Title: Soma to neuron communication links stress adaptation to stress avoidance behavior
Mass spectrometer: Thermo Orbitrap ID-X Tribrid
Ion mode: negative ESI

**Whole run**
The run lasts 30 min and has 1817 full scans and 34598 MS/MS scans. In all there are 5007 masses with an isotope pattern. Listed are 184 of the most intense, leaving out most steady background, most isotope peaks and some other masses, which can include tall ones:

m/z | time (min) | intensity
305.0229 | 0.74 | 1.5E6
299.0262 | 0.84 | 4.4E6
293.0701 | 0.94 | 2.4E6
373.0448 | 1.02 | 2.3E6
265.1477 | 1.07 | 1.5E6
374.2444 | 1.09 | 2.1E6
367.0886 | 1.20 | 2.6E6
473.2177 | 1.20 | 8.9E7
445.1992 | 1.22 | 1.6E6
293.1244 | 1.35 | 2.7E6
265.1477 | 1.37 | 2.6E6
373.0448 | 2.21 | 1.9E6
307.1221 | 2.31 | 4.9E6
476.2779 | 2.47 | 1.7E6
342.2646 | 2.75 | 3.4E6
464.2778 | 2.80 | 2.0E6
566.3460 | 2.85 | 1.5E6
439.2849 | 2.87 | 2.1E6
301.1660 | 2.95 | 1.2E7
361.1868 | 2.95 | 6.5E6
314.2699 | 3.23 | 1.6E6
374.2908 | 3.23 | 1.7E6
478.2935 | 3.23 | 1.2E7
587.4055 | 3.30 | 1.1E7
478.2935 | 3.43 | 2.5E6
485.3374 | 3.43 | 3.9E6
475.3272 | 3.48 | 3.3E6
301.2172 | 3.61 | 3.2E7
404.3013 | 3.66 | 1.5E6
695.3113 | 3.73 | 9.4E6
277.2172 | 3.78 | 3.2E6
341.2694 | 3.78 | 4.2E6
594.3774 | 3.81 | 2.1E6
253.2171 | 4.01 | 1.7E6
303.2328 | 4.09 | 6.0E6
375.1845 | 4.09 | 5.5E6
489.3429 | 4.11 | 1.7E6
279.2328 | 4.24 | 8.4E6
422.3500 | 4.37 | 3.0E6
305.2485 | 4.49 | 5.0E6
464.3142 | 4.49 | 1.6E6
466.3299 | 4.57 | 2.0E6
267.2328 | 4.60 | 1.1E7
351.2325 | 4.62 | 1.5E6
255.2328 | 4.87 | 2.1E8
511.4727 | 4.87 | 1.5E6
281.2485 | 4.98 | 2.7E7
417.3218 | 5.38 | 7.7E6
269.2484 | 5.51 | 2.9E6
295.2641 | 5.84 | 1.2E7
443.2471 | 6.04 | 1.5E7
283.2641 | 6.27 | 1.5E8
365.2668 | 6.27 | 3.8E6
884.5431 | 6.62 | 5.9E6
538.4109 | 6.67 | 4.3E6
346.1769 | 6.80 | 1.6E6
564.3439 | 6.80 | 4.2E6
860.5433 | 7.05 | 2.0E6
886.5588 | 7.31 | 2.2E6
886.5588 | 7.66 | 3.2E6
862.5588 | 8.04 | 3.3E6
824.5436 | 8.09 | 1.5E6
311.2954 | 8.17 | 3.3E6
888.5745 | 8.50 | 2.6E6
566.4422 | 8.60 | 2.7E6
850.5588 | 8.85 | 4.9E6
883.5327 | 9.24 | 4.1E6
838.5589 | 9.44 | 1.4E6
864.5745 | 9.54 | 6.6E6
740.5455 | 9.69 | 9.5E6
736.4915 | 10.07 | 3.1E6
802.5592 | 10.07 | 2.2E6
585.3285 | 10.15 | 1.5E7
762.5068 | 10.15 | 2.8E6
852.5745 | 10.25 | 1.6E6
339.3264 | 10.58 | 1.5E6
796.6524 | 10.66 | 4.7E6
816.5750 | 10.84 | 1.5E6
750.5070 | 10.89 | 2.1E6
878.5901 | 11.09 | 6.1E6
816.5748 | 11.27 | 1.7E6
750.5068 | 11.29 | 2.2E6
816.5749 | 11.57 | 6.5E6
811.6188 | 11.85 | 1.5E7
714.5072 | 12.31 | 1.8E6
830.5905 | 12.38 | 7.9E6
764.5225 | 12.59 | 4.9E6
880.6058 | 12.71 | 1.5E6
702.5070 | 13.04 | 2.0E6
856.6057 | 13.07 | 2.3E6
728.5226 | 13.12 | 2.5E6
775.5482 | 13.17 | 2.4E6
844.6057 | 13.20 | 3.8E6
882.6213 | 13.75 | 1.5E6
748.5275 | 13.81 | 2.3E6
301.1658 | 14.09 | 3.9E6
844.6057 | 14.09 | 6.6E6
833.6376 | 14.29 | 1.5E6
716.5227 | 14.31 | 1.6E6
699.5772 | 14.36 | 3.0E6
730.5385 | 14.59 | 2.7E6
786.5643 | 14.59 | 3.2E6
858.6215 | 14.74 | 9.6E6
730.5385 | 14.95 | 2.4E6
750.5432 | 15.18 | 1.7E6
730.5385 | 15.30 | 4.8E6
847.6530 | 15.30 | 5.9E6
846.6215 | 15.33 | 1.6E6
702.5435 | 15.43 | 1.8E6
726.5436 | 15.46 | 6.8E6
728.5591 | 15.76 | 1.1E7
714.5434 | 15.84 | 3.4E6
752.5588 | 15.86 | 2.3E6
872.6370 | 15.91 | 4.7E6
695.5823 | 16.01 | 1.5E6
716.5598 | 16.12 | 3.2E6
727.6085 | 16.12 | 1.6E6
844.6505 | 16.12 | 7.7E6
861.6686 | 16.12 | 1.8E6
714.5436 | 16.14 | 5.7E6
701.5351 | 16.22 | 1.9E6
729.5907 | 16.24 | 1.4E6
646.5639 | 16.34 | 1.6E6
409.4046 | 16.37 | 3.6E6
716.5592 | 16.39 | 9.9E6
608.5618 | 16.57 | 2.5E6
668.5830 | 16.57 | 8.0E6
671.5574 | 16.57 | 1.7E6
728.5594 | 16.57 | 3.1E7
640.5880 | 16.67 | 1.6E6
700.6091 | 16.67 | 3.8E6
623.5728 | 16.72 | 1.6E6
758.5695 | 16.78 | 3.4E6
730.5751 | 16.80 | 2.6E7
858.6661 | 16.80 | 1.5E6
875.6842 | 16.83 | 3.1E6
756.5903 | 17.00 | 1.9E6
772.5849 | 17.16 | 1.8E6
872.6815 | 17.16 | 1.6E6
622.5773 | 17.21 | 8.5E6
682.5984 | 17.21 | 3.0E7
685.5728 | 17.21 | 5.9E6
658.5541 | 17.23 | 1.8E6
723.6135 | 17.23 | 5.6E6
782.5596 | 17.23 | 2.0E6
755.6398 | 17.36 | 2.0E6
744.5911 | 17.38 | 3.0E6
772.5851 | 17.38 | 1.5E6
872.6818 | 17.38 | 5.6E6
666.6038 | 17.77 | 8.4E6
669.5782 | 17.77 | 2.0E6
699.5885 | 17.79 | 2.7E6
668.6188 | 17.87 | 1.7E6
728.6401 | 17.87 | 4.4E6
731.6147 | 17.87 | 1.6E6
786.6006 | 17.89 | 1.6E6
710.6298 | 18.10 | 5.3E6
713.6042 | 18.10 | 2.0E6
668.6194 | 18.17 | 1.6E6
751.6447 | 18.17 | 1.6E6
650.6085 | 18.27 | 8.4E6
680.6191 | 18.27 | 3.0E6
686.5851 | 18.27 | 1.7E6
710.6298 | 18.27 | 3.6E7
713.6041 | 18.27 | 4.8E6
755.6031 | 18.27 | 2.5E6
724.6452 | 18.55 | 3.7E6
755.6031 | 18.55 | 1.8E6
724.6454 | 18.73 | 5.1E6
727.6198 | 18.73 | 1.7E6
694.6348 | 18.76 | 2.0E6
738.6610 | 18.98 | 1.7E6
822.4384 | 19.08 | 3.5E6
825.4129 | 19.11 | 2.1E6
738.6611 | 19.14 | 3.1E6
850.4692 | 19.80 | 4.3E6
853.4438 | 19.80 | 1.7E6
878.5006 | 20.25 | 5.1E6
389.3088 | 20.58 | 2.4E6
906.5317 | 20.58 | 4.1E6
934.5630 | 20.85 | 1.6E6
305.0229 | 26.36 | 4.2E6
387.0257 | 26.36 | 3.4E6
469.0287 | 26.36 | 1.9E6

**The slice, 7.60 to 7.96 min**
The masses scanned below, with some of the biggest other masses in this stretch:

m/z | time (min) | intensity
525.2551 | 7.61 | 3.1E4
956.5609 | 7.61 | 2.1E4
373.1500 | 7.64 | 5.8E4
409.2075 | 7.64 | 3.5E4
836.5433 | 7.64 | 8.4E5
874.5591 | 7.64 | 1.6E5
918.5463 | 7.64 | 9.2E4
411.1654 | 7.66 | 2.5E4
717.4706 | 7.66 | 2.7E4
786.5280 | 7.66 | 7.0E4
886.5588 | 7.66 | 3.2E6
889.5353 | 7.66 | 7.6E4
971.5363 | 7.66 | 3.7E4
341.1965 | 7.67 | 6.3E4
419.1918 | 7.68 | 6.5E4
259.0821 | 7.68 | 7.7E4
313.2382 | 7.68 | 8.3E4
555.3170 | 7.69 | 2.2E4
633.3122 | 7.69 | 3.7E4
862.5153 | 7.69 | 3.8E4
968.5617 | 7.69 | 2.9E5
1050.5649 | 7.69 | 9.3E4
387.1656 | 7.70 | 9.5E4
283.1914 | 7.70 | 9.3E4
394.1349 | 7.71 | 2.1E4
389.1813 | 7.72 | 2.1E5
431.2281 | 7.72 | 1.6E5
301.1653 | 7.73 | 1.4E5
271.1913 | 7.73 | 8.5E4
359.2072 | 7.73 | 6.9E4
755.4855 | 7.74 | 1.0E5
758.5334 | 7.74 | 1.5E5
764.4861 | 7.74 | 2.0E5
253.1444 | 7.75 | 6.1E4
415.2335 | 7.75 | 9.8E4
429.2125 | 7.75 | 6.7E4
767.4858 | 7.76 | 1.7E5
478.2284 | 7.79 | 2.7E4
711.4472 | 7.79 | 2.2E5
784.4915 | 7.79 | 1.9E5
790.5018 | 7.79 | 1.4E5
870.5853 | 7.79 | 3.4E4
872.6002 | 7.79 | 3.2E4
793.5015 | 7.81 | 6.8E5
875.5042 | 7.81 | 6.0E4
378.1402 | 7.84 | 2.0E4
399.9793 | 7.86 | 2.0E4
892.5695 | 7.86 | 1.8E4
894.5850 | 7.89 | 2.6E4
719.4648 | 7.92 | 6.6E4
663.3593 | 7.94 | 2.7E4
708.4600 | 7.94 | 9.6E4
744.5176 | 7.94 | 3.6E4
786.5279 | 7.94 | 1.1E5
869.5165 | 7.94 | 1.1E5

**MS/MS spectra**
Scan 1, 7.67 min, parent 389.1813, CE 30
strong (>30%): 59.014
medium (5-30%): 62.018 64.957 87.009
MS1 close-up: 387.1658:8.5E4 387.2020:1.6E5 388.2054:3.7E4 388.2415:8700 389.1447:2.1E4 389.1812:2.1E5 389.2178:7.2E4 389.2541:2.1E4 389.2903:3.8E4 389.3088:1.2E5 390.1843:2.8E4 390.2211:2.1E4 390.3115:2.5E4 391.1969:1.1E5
Composition C18H29O9-; not identified further. (p = 0.94).
Peak assignments: 59.014 = C2H3O2- | 87.009 = C3H3O3-

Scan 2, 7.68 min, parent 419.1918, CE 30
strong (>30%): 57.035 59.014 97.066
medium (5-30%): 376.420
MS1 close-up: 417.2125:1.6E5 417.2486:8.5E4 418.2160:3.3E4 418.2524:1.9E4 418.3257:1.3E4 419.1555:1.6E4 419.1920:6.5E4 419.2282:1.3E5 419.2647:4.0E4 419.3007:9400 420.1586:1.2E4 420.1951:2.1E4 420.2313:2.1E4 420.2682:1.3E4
Composition C19H31O10-; not identified further. (p = 0.92).
Peak assignments: 57.035 = C3H5O- | 59.014 = C2H3O2- | 97.066 = C6H9O-

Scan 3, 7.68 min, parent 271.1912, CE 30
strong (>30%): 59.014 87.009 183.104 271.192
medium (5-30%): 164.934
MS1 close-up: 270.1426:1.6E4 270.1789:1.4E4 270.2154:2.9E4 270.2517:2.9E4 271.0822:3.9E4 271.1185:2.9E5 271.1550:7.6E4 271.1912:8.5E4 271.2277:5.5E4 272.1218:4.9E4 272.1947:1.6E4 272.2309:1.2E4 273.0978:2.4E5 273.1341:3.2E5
Composition C15H27O4-; not identified further. (p = 0.99).
Peak assignments: 59.014 = C2H3O2- | 87.009 = C3H3O3- | 183.104 = C10H15O3- (loss of C5H12O) | 271.192 = C15H27O4- precursor

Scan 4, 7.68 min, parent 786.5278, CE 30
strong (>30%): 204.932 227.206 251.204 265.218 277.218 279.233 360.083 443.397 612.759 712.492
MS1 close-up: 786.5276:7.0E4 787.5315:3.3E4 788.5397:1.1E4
Ion C42H77NO10P-, likely [M+CH3COO]- of C40H74NO8P; structure open. (p = 0.92). Class: Glycerophospholipids.
Peak assignments: 265.218 = C17H29O2- | 277.218 = C18H29O2- | 279.233 = C18H31O2- | 712.492 = C39H71NO8P- (loss of C3H6O2)

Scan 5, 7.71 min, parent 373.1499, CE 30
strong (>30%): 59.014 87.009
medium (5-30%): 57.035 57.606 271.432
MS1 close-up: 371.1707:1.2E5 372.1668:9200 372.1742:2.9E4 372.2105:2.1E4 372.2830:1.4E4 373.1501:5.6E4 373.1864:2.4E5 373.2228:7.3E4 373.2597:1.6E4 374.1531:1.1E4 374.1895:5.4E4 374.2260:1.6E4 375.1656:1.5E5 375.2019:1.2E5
Composition C17H25O9-; not identified further. This scan alone may not settle the call. (p = 0.90) The spectrum may be mixed.
Peak assignments: 57.035 = C3H5O- | 59.014 = C2H3O2- | 87.009 = C3H3O3-

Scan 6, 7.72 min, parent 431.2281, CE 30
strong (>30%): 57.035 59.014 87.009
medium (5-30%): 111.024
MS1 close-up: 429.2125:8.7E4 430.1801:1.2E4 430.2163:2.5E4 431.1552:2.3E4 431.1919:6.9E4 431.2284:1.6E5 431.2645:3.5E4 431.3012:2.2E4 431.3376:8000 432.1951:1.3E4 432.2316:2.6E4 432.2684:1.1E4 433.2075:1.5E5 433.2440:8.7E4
Composition C21H35O9-; not identified further. (p = 0.93).
Peak assignments: 57.035 = C3H5O- | 59.014 = C2H3O2- | 87.009 = C3H3O3-

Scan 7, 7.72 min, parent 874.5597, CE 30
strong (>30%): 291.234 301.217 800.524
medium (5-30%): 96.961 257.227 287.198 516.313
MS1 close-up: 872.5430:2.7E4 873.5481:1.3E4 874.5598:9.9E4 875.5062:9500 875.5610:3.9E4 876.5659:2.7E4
PC 19:3_20:5, C47H78NO8P, [M+CH3COO]-; phosphatidylcholine by its class-specific fragments.
Peak assignments: 257.227 = C19H29- | 301.217 = C20H29O2- | 800.524 = C46H75NO8P- (loss of C3H6O2)

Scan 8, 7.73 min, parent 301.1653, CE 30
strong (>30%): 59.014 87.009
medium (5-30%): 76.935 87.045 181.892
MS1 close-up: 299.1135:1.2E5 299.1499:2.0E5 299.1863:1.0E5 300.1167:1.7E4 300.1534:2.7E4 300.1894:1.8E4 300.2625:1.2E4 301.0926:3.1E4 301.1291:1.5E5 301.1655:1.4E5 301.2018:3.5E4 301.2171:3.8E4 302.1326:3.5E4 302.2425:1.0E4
Composition C15H25O6-; not identified further. (p = 0.98).
Peak assignments: 59.014 = C2H3O2- | 87.009 = C3H3O3- | 87.045 = C4H7O2-

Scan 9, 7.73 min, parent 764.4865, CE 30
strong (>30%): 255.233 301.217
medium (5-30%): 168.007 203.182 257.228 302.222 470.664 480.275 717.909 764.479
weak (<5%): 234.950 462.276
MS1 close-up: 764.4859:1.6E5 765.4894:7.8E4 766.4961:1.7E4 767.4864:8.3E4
Best ion formula, uncertain: C42H71NO9P-. (p = 0.65).
Peak assignments: 168.007 = C3H7NO5P- | 255.233 = C16H31O2- | 257.228 = C19H29- | 301.217 = C20H29O2- | 764.479 = C42H71NO9P- precursor

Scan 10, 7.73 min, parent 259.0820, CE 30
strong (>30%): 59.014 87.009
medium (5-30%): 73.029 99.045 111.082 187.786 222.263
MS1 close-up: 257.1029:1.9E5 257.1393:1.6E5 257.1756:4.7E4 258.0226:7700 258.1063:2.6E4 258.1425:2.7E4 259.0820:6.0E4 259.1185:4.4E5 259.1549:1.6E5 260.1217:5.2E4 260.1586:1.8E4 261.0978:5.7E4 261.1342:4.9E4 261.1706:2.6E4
Composition C11H15O7-; not identified further. (p = 0.99).
Peak assignments: 59.014 = C2H3O2- | 73.029 = C3H5O2- | 87.009 = C3H3O3- | 99.045 = C5H7O2- | 111.082 = C7H11O-

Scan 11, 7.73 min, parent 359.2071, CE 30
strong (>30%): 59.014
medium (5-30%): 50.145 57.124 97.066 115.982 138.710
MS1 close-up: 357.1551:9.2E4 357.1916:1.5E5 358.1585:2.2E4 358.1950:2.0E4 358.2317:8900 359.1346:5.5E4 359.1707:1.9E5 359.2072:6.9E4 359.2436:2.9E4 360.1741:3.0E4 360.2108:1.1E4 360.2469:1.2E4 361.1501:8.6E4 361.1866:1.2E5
Best ion formula, uncertain: C18H31O7-. (p = 0.90) The spectrum may be mixed.
Peak assignments: 59.014 = C2H3O2- | 97.066 = C6H9O-

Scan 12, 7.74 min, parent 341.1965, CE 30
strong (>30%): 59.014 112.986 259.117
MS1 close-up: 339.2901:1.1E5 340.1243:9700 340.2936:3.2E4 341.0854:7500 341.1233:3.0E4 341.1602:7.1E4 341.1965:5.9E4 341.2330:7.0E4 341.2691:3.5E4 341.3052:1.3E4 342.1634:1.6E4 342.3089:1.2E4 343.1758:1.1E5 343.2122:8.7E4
Best ion formula, uncertain: C18H29O6-. The spectrum may be mixed.

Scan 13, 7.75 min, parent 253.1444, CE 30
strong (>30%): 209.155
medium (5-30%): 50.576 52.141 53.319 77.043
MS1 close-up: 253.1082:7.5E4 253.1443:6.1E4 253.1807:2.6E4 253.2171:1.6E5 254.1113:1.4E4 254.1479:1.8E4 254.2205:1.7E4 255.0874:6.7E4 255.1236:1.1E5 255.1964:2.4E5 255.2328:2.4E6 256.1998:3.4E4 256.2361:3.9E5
Ion C14H21O4-, likely [M-H]- of C14H22O4; structure open. This scan alone may not settle the call. (p = 0.73) The spectrum may be mixed.
Structure candidates for C14H22O4 [M-H]-, most likely first: C=C1C(=O)OC(CCCCCCCC)C1C(=O)O: 23% | 4-methyl-2-octyl-5-oxo-2H-furan-3-carboxylic acid, CCCCCCCCC1OC(=O)C(C)=C1C(=O)O: 4% | other: 73%
Peak assignments: 209.155 = C13H21O2- (loss of CO2)

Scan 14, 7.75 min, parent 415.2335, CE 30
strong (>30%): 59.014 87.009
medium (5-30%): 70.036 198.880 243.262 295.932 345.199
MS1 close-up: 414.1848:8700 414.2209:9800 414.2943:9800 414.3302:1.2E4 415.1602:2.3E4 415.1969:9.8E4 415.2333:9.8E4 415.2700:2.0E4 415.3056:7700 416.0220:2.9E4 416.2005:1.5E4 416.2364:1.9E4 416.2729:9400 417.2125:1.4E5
Composition C21H35O8-; not identified further. This scan alone may not settle the call. (p = 0.97) The spectrum may be mixed.
Peak assignments: 59.014 = C2H3O2- | 87.009 = C3H3O3-

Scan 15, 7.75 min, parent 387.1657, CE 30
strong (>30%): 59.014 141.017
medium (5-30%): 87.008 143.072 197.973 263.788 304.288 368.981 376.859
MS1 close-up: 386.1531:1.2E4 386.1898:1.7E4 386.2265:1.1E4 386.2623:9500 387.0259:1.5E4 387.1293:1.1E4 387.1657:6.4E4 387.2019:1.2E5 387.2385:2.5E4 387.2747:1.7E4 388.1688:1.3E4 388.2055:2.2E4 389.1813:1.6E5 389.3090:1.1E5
Best ion formula, uncertain: C18H27O9-. This scan alone may not settle the call. The spectrum may be mixed.

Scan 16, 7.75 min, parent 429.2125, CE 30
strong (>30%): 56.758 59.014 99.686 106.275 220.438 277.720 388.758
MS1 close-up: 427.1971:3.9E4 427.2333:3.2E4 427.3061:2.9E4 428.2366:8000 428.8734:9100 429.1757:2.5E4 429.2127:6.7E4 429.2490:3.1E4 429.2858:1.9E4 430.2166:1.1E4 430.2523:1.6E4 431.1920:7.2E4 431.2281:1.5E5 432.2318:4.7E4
Best ion formula, uncertain: C21H33O9-. This scan alone may not settle the call. Much of the strong signal is not assigned to this ion. The spectrum may be mixed.

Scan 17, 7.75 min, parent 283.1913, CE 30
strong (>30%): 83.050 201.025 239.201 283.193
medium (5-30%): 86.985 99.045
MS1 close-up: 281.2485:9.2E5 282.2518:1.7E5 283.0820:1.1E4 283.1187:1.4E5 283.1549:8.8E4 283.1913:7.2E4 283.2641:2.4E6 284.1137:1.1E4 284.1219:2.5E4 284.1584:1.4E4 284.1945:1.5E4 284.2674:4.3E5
Composition C16H27O4-; not identified further. (p = 0.90).
Structure candidates for C16H28O4 [M-H]-, most likely first: 4,4-dimethyl-2-nonyl-5-oxooxolane-3-carboxylic acid, CCCCCCCCCC1OC(=O)C(C)(C)C1C(=O)O: 9% | 10-Hexyl-11,12-dioxatricyclo[7.2.1.01,6]dodecane-2,3-diol, CCCCCCC1OC23OC1CCC2CCC(O)C3O: 3% | other: 88%
Peak assignments: 83.050 = C5H7O- | 99.045 = C5H7O2- | 239.201 = C15H27O2- (loss of CO2) | 283.193 = C16H27O4- precursor

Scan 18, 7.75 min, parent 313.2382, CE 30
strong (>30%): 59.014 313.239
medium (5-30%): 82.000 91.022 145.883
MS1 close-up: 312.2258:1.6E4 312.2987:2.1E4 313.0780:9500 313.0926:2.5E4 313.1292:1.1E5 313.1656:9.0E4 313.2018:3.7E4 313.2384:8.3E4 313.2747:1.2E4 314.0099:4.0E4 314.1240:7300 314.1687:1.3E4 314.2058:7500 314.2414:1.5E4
Composition C18H33O4-; not identified further. (p = 0.91).
Peak assignments: 59.014 = C2H3O2- | 313.239 = C18H33O4- precursor

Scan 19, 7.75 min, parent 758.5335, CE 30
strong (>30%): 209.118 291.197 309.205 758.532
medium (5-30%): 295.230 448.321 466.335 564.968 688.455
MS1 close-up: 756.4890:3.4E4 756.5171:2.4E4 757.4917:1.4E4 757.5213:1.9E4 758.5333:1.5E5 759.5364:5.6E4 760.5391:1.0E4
Likely the lipid PE 36:2;O (C41H78NO9P, [M-H]-). (p = 0.74).
Peak assignments: 209.118 = C12H17O3- | 291.197 = C18H27O3- | 295.230 = C21H29N-• | 688.455 = C36H67NO9P- (loss of C5H10) | 758.532 = C41H77NO9P- precursor

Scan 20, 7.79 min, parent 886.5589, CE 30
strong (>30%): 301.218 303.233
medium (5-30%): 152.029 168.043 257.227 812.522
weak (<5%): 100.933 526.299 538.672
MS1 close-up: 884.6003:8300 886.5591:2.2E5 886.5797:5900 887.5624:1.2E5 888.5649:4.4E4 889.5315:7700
Fragments are those of a phosphatidylcholine. Mass fits PC 20:4_20:5, C48H78NO8P, as [M+CH3COO]-. Double-bond positions are not determined.
Peak assignments: 168.043 = C4H11NO4P- | 257.227 = C19H29- | 301.218 = C20H29O2- | 303.233 = C20H31O2- | 812.522 = C47H75NO8P- (loss of C3H6O2)

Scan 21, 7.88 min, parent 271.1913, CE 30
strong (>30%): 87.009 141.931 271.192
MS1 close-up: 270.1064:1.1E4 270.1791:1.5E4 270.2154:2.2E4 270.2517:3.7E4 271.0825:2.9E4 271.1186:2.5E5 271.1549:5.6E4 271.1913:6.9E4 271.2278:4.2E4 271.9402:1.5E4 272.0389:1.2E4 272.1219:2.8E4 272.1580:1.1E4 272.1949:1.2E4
Composition C15H27O4-; not identified further. This scan alone may not settle the call. (p = 0.96) The spectrum may be mixed.
Peak assignments: 87.009 = C3H3O3- | 271.192 = C15H27O4- precursor

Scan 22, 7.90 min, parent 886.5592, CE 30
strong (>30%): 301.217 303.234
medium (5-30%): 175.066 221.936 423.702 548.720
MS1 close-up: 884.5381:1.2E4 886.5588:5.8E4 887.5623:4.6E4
A weak lead: PE 44:9, C49H80NO8P, [M+HCOO]-. (p = 0.57).
Peak assignments: 301.217 = C20H29O2- | 303.234 = C20H31O2-

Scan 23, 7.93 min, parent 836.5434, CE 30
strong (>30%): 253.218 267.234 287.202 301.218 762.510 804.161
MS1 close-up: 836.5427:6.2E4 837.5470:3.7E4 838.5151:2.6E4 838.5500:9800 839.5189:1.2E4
PC 36:6, C44H76NO8P, [M+CH3COO]-; phosphatidylcholine by its class-specific fragments.
Peak assignments: 253.218 = C16H29O2- | 267.234 = C17H31O2- | 287.202 = C19H27O2- | 762.510 = C43H73NO8P- (loss of C3H6O2)

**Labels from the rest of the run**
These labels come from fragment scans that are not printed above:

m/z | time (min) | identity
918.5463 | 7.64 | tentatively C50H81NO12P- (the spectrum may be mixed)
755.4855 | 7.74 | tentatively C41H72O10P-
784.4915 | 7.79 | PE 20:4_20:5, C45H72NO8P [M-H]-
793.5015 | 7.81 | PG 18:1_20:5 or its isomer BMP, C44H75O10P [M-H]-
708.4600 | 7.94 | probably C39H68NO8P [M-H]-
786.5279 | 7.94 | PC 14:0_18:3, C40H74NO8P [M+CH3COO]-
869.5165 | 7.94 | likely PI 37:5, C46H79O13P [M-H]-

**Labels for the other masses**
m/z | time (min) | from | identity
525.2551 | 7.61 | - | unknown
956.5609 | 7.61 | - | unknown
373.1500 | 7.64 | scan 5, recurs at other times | probably C17H25O9- (the spectrum may be mixed) (perhaps background, or a peak's tail)
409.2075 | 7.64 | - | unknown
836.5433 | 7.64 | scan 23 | PC 36:6, C44H76NO8P [M+CH3COO]-
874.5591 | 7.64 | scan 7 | PC 19:3_20:5, C47H78NO8P [M+CH3COO]-
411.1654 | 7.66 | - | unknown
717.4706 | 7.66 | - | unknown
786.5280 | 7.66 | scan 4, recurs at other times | probably C40H74NO8P [M+CH3COO]- (perhaps background, or a peak's tail)
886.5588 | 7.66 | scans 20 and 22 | PC 20:4_20:5, C48H78NO8P [M+CH3COO]-
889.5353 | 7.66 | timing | probably [M+NO3]- of the molecule that gives 886.5588 (PC 20:4_20:5)
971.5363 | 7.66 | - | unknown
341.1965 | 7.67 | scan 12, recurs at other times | tentatively C18H29O6- (the spectrum may be mixed) (perhaps background, or a peak's tail)
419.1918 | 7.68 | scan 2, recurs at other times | C19H31O10- (perhaps background, or a peak's tail)
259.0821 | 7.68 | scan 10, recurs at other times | C11H15O7- (perhaps background, or a peak's tail)
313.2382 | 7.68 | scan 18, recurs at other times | C18H33O4- (perhaps background, or a peak's tail)
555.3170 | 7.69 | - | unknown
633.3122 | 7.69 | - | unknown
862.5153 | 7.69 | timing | probably [M+Cl]- of the molecule that gives 886.5588 (PC 20:4_20:5)
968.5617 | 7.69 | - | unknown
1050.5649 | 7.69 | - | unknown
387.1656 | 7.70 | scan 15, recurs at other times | tentatively C18H27O9- (the spectrum may be mixed) (perhaps background, or a peak's tail)
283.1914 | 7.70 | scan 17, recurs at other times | C16H27O4- (perhaps background, or a peak's tail)
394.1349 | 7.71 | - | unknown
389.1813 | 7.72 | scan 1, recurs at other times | C18H29O9- (perhaps background, or a peak's tail)
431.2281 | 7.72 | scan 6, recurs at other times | C21H35O9- (perhaps background, or a peak's tail)
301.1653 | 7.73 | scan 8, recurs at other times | C15H25O6- (perhaps background, or a peak's tail)
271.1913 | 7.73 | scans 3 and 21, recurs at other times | C15H27O4- (perhaps background, or a peak's tail)
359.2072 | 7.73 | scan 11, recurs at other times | tentatively C18H31O7- (the spectrum may be mixed) (perhaps background, or a peak's tail)
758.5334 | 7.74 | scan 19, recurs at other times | likely PE 36:2;O, C41H78NO9P [M-H]- (perhaps background, or a peak's tail)
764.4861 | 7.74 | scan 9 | tentatively C42H71NO9P-
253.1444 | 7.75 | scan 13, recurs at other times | probably C14H22O4 [M-H]- (the spectrum may be mixed) (perhaps background, or a peak's tail)
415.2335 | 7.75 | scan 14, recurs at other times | probably C21H35O8- (the spectrum may be mixed) (perhaps background, or a peak's tail)
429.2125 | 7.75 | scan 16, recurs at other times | tentatively C21H33O9- (the spectrum may be mixed) (perhaps background, or a peak's tail)
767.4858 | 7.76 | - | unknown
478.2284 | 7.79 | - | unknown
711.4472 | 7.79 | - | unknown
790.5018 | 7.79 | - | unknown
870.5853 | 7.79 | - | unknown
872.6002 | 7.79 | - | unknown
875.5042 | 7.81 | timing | probably [M-H+CH3COONa]- of the molecule that gives 793.5015 (PG 18:1_20:5 or its isomer BMP)
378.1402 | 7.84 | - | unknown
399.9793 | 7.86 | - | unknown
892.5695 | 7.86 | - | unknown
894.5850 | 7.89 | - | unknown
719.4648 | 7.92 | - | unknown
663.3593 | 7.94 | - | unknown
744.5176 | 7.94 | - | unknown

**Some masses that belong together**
- At 7.66 min, 3 masses probably come from one molecule, PC 20:4_20:5 (C48H78NO8P): 886.5588 [M+CH3COO]-, 862.5153 [M+Cl]- and 889.5353 [M+NO3]-.
- At 7.81 min, 2 masses probably come from one molecule, PG 18:1_20:5 or its isomer BMP (C44H75O10P): 793.5015 [M-H]- and 875.5042 [M-H+CH3COONa]-.